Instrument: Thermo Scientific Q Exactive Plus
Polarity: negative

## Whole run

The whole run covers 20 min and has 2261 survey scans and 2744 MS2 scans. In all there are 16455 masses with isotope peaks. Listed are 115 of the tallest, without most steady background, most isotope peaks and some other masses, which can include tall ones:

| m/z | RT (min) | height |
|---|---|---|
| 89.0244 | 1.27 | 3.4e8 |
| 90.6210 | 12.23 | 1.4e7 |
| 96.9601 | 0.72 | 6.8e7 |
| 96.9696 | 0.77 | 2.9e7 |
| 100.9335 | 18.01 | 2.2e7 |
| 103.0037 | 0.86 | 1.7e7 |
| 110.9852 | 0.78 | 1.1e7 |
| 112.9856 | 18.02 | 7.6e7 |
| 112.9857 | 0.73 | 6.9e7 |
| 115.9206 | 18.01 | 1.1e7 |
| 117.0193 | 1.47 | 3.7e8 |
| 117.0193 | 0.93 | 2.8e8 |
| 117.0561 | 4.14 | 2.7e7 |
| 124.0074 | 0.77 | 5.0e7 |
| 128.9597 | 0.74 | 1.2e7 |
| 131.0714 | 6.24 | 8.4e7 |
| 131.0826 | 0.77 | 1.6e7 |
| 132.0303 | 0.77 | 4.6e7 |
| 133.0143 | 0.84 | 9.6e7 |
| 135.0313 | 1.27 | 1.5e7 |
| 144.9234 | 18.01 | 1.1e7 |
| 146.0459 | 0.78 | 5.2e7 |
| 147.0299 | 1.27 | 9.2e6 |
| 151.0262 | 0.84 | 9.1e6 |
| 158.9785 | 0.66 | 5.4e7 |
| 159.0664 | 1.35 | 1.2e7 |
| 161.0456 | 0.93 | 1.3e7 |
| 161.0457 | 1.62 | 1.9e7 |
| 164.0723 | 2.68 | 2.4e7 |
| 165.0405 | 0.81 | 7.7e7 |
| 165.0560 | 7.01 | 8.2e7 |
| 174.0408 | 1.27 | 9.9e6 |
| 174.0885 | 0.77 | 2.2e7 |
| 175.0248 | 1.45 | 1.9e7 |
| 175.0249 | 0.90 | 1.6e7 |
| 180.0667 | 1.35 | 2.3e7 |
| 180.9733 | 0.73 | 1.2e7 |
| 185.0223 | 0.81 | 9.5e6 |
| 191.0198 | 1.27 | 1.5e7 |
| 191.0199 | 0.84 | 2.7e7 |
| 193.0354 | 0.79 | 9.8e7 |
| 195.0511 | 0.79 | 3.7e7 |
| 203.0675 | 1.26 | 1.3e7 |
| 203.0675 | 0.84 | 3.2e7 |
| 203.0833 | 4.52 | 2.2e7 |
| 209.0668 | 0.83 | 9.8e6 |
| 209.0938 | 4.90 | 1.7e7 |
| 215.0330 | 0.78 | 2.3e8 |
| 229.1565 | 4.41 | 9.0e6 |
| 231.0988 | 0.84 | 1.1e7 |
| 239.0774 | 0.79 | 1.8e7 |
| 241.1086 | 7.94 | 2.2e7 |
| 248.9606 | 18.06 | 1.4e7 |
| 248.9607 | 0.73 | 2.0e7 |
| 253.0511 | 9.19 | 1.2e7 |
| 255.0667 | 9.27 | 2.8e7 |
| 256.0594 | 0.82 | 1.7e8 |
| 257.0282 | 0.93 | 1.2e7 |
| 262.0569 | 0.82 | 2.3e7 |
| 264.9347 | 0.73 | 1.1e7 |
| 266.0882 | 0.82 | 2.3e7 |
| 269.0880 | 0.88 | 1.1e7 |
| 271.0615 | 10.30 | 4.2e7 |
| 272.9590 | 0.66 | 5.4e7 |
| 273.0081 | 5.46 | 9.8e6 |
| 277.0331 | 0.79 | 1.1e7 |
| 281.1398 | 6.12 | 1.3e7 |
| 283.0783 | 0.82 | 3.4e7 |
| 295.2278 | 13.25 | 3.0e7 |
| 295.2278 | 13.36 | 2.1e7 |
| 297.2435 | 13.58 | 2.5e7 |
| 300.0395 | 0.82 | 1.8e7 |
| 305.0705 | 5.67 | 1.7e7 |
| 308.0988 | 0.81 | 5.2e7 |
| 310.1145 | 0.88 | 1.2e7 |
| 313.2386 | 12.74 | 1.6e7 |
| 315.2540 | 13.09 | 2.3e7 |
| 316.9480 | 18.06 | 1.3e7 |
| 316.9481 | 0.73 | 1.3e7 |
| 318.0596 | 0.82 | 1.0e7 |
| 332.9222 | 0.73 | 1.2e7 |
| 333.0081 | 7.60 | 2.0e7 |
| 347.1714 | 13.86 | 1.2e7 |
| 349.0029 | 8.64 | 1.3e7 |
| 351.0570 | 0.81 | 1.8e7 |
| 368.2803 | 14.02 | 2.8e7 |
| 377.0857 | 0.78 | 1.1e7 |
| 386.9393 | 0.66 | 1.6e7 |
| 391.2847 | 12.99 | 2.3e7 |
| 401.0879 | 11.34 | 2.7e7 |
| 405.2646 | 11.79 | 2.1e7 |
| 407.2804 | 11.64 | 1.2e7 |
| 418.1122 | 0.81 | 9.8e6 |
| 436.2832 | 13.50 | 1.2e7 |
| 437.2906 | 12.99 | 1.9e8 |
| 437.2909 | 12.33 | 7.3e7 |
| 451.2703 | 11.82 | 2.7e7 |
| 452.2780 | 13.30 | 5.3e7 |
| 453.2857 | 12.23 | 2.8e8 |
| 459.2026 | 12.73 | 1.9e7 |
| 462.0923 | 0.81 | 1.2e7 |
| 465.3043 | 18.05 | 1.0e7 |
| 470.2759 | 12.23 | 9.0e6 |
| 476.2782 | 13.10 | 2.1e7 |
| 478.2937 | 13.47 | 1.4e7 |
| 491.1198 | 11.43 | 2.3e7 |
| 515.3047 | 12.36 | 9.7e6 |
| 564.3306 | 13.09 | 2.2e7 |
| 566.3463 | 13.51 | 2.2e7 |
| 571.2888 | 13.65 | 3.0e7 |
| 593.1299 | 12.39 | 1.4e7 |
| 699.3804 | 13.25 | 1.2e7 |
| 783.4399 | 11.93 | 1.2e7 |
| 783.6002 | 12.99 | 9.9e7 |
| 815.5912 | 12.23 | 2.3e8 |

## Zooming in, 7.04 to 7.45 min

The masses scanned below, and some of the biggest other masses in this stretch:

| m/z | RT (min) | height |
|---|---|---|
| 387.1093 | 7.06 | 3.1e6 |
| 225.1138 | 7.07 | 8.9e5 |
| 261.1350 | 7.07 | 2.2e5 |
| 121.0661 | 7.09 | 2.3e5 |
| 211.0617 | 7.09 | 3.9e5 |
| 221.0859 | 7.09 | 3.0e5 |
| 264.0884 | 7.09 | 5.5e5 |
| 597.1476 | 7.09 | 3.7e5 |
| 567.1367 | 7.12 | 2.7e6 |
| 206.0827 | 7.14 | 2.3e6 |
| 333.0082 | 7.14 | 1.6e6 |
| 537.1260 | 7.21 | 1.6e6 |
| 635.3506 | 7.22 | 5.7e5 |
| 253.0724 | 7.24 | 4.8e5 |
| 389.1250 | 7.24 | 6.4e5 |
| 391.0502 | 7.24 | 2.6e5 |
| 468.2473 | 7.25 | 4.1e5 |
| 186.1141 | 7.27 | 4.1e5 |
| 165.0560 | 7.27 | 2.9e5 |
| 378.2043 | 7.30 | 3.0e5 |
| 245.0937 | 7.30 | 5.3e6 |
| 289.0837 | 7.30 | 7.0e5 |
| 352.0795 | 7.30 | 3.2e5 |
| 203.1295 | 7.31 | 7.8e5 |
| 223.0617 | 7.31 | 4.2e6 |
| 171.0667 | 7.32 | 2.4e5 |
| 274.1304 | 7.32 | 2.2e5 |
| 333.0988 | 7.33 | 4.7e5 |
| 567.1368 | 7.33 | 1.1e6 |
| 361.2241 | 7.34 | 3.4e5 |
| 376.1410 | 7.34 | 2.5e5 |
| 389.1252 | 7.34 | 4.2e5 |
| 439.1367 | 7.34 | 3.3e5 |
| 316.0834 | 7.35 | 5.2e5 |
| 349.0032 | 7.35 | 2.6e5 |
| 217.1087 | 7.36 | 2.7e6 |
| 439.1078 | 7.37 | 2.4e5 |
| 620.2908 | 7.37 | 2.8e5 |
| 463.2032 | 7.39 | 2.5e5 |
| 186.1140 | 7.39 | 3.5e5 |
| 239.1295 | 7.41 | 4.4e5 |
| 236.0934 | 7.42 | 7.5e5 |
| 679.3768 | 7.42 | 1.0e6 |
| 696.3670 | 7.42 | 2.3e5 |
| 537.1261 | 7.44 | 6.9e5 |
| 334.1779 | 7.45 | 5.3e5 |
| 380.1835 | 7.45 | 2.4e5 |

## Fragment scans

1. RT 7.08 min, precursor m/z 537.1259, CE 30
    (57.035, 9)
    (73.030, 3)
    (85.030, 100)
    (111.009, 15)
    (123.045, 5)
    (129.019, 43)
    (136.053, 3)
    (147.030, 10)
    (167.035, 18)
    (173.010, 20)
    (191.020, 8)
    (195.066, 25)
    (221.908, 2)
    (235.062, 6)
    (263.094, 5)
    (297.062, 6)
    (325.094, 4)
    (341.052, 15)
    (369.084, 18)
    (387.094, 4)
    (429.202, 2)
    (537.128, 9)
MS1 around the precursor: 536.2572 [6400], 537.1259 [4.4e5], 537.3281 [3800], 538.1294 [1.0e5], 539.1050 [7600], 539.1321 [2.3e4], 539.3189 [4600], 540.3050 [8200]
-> Ion C24H25O14-, likely [M-H]- of C24H26O14; structure open.

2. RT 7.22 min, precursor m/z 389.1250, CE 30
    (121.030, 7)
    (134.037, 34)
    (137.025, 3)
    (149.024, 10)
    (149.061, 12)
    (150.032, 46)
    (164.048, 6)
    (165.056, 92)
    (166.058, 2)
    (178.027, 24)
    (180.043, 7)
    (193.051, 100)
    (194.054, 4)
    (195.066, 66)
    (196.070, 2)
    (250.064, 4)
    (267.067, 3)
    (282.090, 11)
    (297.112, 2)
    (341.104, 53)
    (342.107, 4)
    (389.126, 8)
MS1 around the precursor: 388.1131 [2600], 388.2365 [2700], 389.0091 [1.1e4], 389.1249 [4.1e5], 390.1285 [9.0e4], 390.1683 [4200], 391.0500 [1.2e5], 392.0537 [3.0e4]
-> Fragments: 341.104 C19H17O6-, 195.066 C10H11O4-, 193.051 C10H9O4-, 165.056 C9H9O3-, 149.061 C9H9O2-, 149.024 C8H5O3-. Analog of 3-methoxy-4-[2-methoxy-4-(1,2,3-trihydroxypropyl)phenoxy]benzoic acid (COc1cc(C(=O)O)ccc1Oc1ccc(C(O)C(O)CO)cc1OC); mass difference +26.0157, +C2H2. Likely C20H22O8, observed as [M-H]-. Suggests C2H2 more (two carbons and a double bond). The link is tentative.

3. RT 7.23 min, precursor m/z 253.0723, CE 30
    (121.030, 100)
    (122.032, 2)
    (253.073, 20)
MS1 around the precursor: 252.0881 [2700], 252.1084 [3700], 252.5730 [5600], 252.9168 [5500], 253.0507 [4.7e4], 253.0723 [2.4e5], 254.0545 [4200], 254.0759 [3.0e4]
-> Best ion formula, uncertain: C12H13O6-.
Possible structures for C12H14O6 [M-H]- (probability):
- 4-[2-(2-hydroxyethoxy)ethoxycarbonyl]benzoic acid, O=C(O)c1ccc(C(=O)OCCOCCO)cc1, p=18%
- 4-(2,4-dihydroxybutoxycarbonyl)benzoic acid, O=C(O)c1ccc(C(=O)OCC(O)CCO)cc1, p=3%
- not listed, p=79%

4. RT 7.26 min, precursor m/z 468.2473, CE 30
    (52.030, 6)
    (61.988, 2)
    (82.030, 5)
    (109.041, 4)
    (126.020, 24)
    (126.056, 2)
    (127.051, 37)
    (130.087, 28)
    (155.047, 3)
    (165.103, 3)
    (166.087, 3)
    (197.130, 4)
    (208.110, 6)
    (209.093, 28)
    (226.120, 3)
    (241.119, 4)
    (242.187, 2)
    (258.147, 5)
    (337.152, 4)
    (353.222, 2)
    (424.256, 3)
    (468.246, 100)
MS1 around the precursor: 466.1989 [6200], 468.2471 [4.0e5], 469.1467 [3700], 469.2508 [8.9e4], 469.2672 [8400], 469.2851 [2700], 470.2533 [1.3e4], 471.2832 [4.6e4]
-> Assigned ions: 209.093 C10H13N2O3-, 130.087 C6H12NO2-, 127.051 C5H7N2O2-, 126.020 C5H4NO3-. Ion C21H34N5O7-, likely [M-H]- of C21H35N5O7; structure open. Class: Polypeptides.

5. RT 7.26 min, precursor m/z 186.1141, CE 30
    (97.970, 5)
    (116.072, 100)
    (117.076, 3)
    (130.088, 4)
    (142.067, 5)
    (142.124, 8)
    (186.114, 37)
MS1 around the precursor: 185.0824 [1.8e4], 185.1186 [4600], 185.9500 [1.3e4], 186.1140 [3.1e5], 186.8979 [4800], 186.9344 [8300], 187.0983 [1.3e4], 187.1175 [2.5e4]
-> Fragment formulas: 142.124 C8H16NO-, 130.088 C6H12NO2-, 116.072 C5H10NO2-. Ion C9H16NO3-, likely [M-H]- of C9H17NO3; structure open. Class: Carboxylic acids and derivatives.

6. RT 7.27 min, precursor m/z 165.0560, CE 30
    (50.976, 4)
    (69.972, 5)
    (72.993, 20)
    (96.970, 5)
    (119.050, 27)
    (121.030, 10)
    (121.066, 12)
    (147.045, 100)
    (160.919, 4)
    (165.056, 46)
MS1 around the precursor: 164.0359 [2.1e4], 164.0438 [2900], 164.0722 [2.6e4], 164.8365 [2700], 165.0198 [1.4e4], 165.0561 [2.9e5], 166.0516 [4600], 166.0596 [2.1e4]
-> Fragments: 147.045 C9H7O2-, 119.050 C8H7O-, 72.993 C2HO3-. The ion is C9H9O3-.

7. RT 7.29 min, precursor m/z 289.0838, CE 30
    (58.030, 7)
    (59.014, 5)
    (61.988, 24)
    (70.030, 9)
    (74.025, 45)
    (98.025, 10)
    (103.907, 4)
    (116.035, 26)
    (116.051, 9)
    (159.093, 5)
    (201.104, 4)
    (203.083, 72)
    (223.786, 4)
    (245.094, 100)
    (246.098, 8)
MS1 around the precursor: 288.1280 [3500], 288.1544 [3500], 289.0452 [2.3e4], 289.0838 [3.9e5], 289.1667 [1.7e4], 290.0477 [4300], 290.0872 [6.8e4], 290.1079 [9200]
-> The ion is C14H13N2O5-. Class: Carboxylic acids and derivatives.

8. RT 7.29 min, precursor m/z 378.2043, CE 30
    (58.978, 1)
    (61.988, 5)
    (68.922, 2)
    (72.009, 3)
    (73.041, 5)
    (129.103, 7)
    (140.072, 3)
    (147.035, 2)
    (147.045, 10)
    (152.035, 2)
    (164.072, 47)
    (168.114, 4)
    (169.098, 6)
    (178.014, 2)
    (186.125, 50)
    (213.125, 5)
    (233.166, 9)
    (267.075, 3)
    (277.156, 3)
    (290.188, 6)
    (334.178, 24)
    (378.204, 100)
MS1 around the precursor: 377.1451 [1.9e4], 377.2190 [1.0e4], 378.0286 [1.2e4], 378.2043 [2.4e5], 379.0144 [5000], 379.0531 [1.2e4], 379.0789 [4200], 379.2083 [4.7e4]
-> Assigned product ions: 334.178 C17H24N3O4-, 233.166 C14H21N2O-, 186.125 C8H16N3O2-, 164.072 C9H10NO2-, 147.045 C9H7O2-, 129.103 C6H13N2O-. The ion is C19H28N3O5-. Class: Polypeptides.

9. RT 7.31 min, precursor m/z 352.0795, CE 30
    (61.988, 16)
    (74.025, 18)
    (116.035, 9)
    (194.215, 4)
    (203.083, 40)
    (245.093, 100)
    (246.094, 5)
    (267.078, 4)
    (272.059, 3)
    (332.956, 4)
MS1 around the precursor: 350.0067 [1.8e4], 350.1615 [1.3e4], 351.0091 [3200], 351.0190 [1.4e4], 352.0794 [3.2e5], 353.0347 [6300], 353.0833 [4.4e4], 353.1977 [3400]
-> Candidate ion formulas, none certain: C15H15FN3O4S- 0.90. If C15H15FN3O4S-: fragment formulas: 116.035 C4H6NO3-, 74.025 C2H4NO2-. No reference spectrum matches.

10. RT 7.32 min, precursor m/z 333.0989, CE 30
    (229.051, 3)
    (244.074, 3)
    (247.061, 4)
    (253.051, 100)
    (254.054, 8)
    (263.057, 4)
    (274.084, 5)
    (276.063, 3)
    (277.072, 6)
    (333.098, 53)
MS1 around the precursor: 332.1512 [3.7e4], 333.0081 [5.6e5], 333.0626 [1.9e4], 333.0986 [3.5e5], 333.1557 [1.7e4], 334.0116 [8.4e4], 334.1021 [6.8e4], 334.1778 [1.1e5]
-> Assigned product ions: 277.072 C14H13O6-, 253.051 C15H9O4-. Best ion formula, uncertain: C17H17O7-. The spectrum may be mixed.

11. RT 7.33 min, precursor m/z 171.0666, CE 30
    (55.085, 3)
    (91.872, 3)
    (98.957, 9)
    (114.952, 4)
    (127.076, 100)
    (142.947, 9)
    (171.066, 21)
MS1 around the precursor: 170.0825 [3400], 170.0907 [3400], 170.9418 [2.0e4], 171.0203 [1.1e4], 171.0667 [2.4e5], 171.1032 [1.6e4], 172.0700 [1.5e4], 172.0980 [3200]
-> Mass differences fit CO2 to 127.076. Candidate ion formulas, none certain: C8H11O4- 0.49. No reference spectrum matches.

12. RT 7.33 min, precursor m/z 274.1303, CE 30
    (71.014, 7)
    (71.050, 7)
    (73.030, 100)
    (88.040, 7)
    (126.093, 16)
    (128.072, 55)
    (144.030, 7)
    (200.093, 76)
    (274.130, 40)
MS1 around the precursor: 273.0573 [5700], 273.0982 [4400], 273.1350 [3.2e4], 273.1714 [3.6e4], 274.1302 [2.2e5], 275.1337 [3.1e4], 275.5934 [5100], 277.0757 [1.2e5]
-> Assigned ions: 200.093 C9H14NO4-, 144.030 C5H6NO4-, 128.072 C6H10NO2-, 126.093 C7H12NO-, 88.040 C3H6NO2-, 73.030 C3H5O2-. The ion is C12H20NO6-. Class: Carboxylic acids and derivatives.

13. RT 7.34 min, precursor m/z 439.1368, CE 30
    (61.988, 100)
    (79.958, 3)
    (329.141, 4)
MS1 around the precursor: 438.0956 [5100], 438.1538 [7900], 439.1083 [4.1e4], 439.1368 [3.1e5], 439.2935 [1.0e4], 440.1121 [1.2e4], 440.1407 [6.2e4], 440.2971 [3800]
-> Candidate ion formulas, none certain: C20H27N2O5S2- 0.67. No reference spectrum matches.

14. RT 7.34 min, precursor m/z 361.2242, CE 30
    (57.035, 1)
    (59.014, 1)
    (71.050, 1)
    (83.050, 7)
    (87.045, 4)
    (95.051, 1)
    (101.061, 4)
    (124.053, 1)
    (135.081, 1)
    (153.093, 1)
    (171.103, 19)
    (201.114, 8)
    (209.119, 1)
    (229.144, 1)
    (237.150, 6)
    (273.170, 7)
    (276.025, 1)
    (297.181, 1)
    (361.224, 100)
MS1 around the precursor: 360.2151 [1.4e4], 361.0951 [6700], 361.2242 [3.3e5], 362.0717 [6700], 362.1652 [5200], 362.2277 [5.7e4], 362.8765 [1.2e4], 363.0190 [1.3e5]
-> Peaks explained: 273.170 C14H25O5-, 201.114 C10H17O4-, 171.103 C9H15O3-, 101.061 C5H9O2-, 87.045 C4H7O2-, 83.050 C5H7O-. Ion C18H33O7-, likely [M-H]- of C18H34O7; structure open.

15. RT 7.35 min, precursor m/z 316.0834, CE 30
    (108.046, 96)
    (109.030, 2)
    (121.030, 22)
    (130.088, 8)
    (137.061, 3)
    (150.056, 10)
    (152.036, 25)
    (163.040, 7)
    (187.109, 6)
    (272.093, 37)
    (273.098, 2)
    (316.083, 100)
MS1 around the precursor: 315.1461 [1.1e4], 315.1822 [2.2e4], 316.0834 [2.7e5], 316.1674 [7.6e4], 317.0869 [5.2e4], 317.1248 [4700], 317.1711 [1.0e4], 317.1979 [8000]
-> Fragments: 272.093 C15H14NO4-, 152.036 C7H6NO3-, 108.046 C6H6NO-. Ion C16H14NO6-, likely [M-H]- of C16H15NO6; structure open. Class: Benzene and substituted derivatives.
Possible structures for C16H15NO6 [M-H]- (probability):
- O=C(CCc1ccc(O)c(O)c1)Nc1ccc(O)cc1C(=O)O, p=11%
- O=C(CCc1ccc(O)c(O)c1)Nc1cc(O)ccc1C(=O)O (in silico), p=8%
- not listed, p=81%

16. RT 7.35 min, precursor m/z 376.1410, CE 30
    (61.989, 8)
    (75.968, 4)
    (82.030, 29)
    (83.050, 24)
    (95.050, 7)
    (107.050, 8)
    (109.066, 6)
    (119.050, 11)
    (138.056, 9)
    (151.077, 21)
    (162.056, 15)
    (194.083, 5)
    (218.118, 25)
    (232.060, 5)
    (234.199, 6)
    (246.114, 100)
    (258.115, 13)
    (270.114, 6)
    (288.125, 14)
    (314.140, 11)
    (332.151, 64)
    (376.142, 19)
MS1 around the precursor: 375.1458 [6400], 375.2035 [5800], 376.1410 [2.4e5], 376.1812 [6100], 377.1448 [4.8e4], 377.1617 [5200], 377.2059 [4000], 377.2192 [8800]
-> Peaks explained: 332.151 C18H22NO5-, 246.114 C14H16NO3-. Best ion formula, uncertain: C19H22NO7-.
Possible structures for C19H23NO7 [M-H]- (probability):
- Abybetaomicin B, CC1CC(C)C2(O)CC(=NO2)C2C(O)C3OC4=C(C(=O)OC42CC3C)C1=O, p=16%
- not listed, p=84%

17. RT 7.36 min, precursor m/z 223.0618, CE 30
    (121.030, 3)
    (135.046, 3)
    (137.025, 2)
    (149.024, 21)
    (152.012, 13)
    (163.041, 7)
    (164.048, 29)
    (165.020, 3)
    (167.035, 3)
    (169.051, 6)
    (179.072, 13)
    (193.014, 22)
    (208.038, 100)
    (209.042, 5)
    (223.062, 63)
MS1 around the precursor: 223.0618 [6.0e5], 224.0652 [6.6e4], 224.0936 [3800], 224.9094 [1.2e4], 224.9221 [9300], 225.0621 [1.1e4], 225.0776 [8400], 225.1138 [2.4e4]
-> The precursor loses C3H6O2 (methyl acetate or propionic acid) to 149.024. Putatively Sinapic acid (C11H12O5, [M-H]-): COc1cc(C=CC(=O)O)cc(OC)c1O Isomers are not excluded. (Cinnamic acids and derivatives)

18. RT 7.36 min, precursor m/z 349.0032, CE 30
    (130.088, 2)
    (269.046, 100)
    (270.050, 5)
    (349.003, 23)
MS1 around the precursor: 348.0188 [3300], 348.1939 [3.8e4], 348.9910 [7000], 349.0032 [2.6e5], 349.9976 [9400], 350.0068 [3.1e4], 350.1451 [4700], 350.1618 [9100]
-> Mass differences fit SO3 to 269.046. Ion C15H9O8S-, likely [M-H]- of C15H10O8S; structure open.

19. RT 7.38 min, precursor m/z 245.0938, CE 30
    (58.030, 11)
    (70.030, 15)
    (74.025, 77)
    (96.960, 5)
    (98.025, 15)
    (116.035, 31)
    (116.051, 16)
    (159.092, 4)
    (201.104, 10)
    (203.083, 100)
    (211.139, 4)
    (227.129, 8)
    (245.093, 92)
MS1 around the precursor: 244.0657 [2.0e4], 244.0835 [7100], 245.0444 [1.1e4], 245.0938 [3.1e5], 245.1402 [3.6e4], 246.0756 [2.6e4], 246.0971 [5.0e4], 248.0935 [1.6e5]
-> Peaks explained: 203.083 C11H11N2O2-, 116.051 C8H6N-, 116.035 C4H6NO3-, 98.025 C4H4NO2-, 74.025 C2H4NO2-, 70.030 C3H4NO-. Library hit: N-Acetyltryptophan; C13H14N2O3; [M-H]-; CC(O)=NC(Cc1c[nH]c2ccccc12)C(=O)O. Isomers are not excluded. (Organic acids and derivatives / Carboxylic acids and derivatives)

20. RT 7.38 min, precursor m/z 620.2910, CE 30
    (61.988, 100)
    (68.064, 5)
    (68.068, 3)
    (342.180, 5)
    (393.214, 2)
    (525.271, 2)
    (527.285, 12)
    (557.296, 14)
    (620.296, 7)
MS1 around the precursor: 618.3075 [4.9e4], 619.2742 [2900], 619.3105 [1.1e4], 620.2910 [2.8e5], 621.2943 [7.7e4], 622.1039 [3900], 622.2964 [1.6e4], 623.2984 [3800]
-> Formula: undetermined. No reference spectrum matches.

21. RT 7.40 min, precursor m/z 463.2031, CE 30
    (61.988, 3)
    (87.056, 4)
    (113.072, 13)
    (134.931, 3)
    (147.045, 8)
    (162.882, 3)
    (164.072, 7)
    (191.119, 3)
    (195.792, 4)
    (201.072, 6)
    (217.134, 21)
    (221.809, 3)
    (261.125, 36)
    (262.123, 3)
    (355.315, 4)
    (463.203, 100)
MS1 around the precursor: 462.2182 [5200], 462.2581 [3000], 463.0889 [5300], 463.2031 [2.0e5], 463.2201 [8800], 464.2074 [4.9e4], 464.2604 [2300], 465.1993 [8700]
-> Assigned product ions: 261.125 C14H17N2O3-, 217.134 C13H17N2O-. Ion C22H31N4O5S-, likely [M-H]- of C22H32N4O5S; structure open.
Possible structures for C22H32N4O5S [M-H]- (probability):
- CC(C)C(NC(=O)C(N)CS)C(=O)N1CCCC1C(=O)NC(Cc1ccccc1)C(=O)O (in silico), p=8%
- CSCCC(NC(=O)C(C)N)C(=O)N1CCCC1C(=O)NC(Cc1ccccc1)C(=O)O (in silico), p=4%
- CSCCC(N)C(=O)NC(C)C(=O)N1CCCC1C(=O)NC(Cc1ccccc1)C(=O)O (in silico), p=4%
- not listed, p=84%

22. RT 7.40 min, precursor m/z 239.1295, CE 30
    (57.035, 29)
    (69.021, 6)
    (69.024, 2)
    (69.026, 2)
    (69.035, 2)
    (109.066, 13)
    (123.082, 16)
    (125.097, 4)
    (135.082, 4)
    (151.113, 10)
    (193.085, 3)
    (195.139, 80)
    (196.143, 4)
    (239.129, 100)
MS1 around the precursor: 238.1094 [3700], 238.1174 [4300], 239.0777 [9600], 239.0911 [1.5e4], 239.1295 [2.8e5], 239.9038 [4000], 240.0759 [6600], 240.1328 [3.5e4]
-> Fragments: 195.139 C12H19O2-, 57.035 C3H5O-. Ion C13H19O4-, likely [M-H]- of C13H20O4; structure open.

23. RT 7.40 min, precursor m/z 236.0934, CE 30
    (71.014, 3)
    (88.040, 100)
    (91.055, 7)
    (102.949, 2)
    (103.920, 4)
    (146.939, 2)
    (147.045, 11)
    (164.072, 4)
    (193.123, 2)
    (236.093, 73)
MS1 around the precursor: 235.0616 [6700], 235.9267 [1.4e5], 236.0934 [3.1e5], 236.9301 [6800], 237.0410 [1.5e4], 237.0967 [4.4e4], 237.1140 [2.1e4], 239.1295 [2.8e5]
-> Assigned product ions: 164.072 C9H10NO2-, 147.045 C9H7O2-, 91.055 C7H7-, 88.040 C3H6NO2-, 71.014 C3H3O2-. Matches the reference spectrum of N-lactoyl-phenylalanine. Formula C12H15NO4, ion [M-H]-, structure CC(O)C(=O)NC(Cc1ccccc1)C(=O)O. Compound class: Carboxylic acids and derivatives.

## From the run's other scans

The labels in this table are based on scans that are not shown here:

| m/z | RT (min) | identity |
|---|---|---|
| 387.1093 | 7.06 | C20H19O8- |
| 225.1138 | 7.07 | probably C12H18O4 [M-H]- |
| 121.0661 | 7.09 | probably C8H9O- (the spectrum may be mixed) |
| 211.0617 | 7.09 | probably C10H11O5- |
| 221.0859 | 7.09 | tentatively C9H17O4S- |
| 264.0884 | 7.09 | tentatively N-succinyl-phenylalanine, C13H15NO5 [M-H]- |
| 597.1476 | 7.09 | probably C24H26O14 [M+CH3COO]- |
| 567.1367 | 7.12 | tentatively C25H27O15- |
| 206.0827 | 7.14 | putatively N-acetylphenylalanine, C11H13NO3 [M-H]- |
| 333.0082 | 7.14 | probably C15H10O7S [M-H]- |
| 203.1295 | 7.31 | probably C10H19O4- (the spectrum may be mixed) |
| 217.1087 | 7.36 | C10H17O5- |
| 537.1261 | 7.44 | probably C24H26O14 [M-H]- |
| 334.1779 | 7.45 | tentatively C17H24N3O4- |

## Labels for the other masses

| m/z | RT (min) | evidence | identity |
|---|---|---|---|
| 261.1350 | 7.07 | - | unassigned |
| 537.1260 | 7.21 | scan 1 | probably C24H26O14 [M-H]- |
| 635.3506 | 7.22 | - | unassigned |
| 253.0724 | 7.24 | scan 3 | tentatively C12H13O6- |
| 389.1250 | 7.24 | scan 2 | probably C20H22O8 [M-H]- |
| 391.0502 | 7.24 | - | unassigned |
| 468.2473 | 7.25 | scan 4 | probably C21H35N5O7 [M-H]- |
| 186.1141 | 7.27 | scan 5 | probably C9H17NO3 [M-H]- |
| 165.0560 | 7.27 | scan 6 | C9H9O3- |
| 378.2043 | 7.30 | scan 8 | C19H28N3O5- |
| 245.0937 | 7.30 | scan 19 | putatively N-Acetyltryptophan, C13H14N2O3 [M-H]- |
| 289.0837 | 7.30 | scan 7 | C14H13N2O5- |
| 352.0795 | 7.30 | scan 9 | unassigned |
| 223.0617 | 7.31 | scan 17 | putatively Sinapic acid, C11H12O5 [M-H]- |
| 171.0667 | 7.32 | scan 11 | unassigned |
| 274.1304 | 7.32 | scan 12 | C12H20NO6- |
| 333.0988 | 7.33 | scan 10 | tentatively C17H17O7- (the spectrum may be mixed) |
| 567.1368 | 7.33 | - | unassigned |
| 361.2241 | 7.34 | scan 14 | probably C18H34O7 [M-H]- |
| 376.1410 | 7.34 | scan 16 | tentatively C19H22NO7- |
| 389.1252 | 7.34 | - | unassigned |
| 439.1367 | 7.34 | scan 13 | unassigned |
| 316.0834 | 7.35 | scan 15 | probably C16H15NO6 [M-H]- |
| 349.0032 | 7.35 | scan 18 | probably C15H10O8S [M-H]- |
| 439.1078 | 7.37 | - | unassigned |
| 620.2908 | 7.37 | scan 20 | unassigned |
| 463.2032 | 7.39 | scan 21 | probably C22H32N4O5S [M-H]- |
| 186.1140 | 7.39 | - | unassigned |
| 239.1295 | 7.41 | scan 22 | probably C13H20O4 [M-H]- |
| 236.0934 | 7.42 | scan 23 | putatively N-lactoyl-phenylalanine, C12H15NO4 [M-H]- |
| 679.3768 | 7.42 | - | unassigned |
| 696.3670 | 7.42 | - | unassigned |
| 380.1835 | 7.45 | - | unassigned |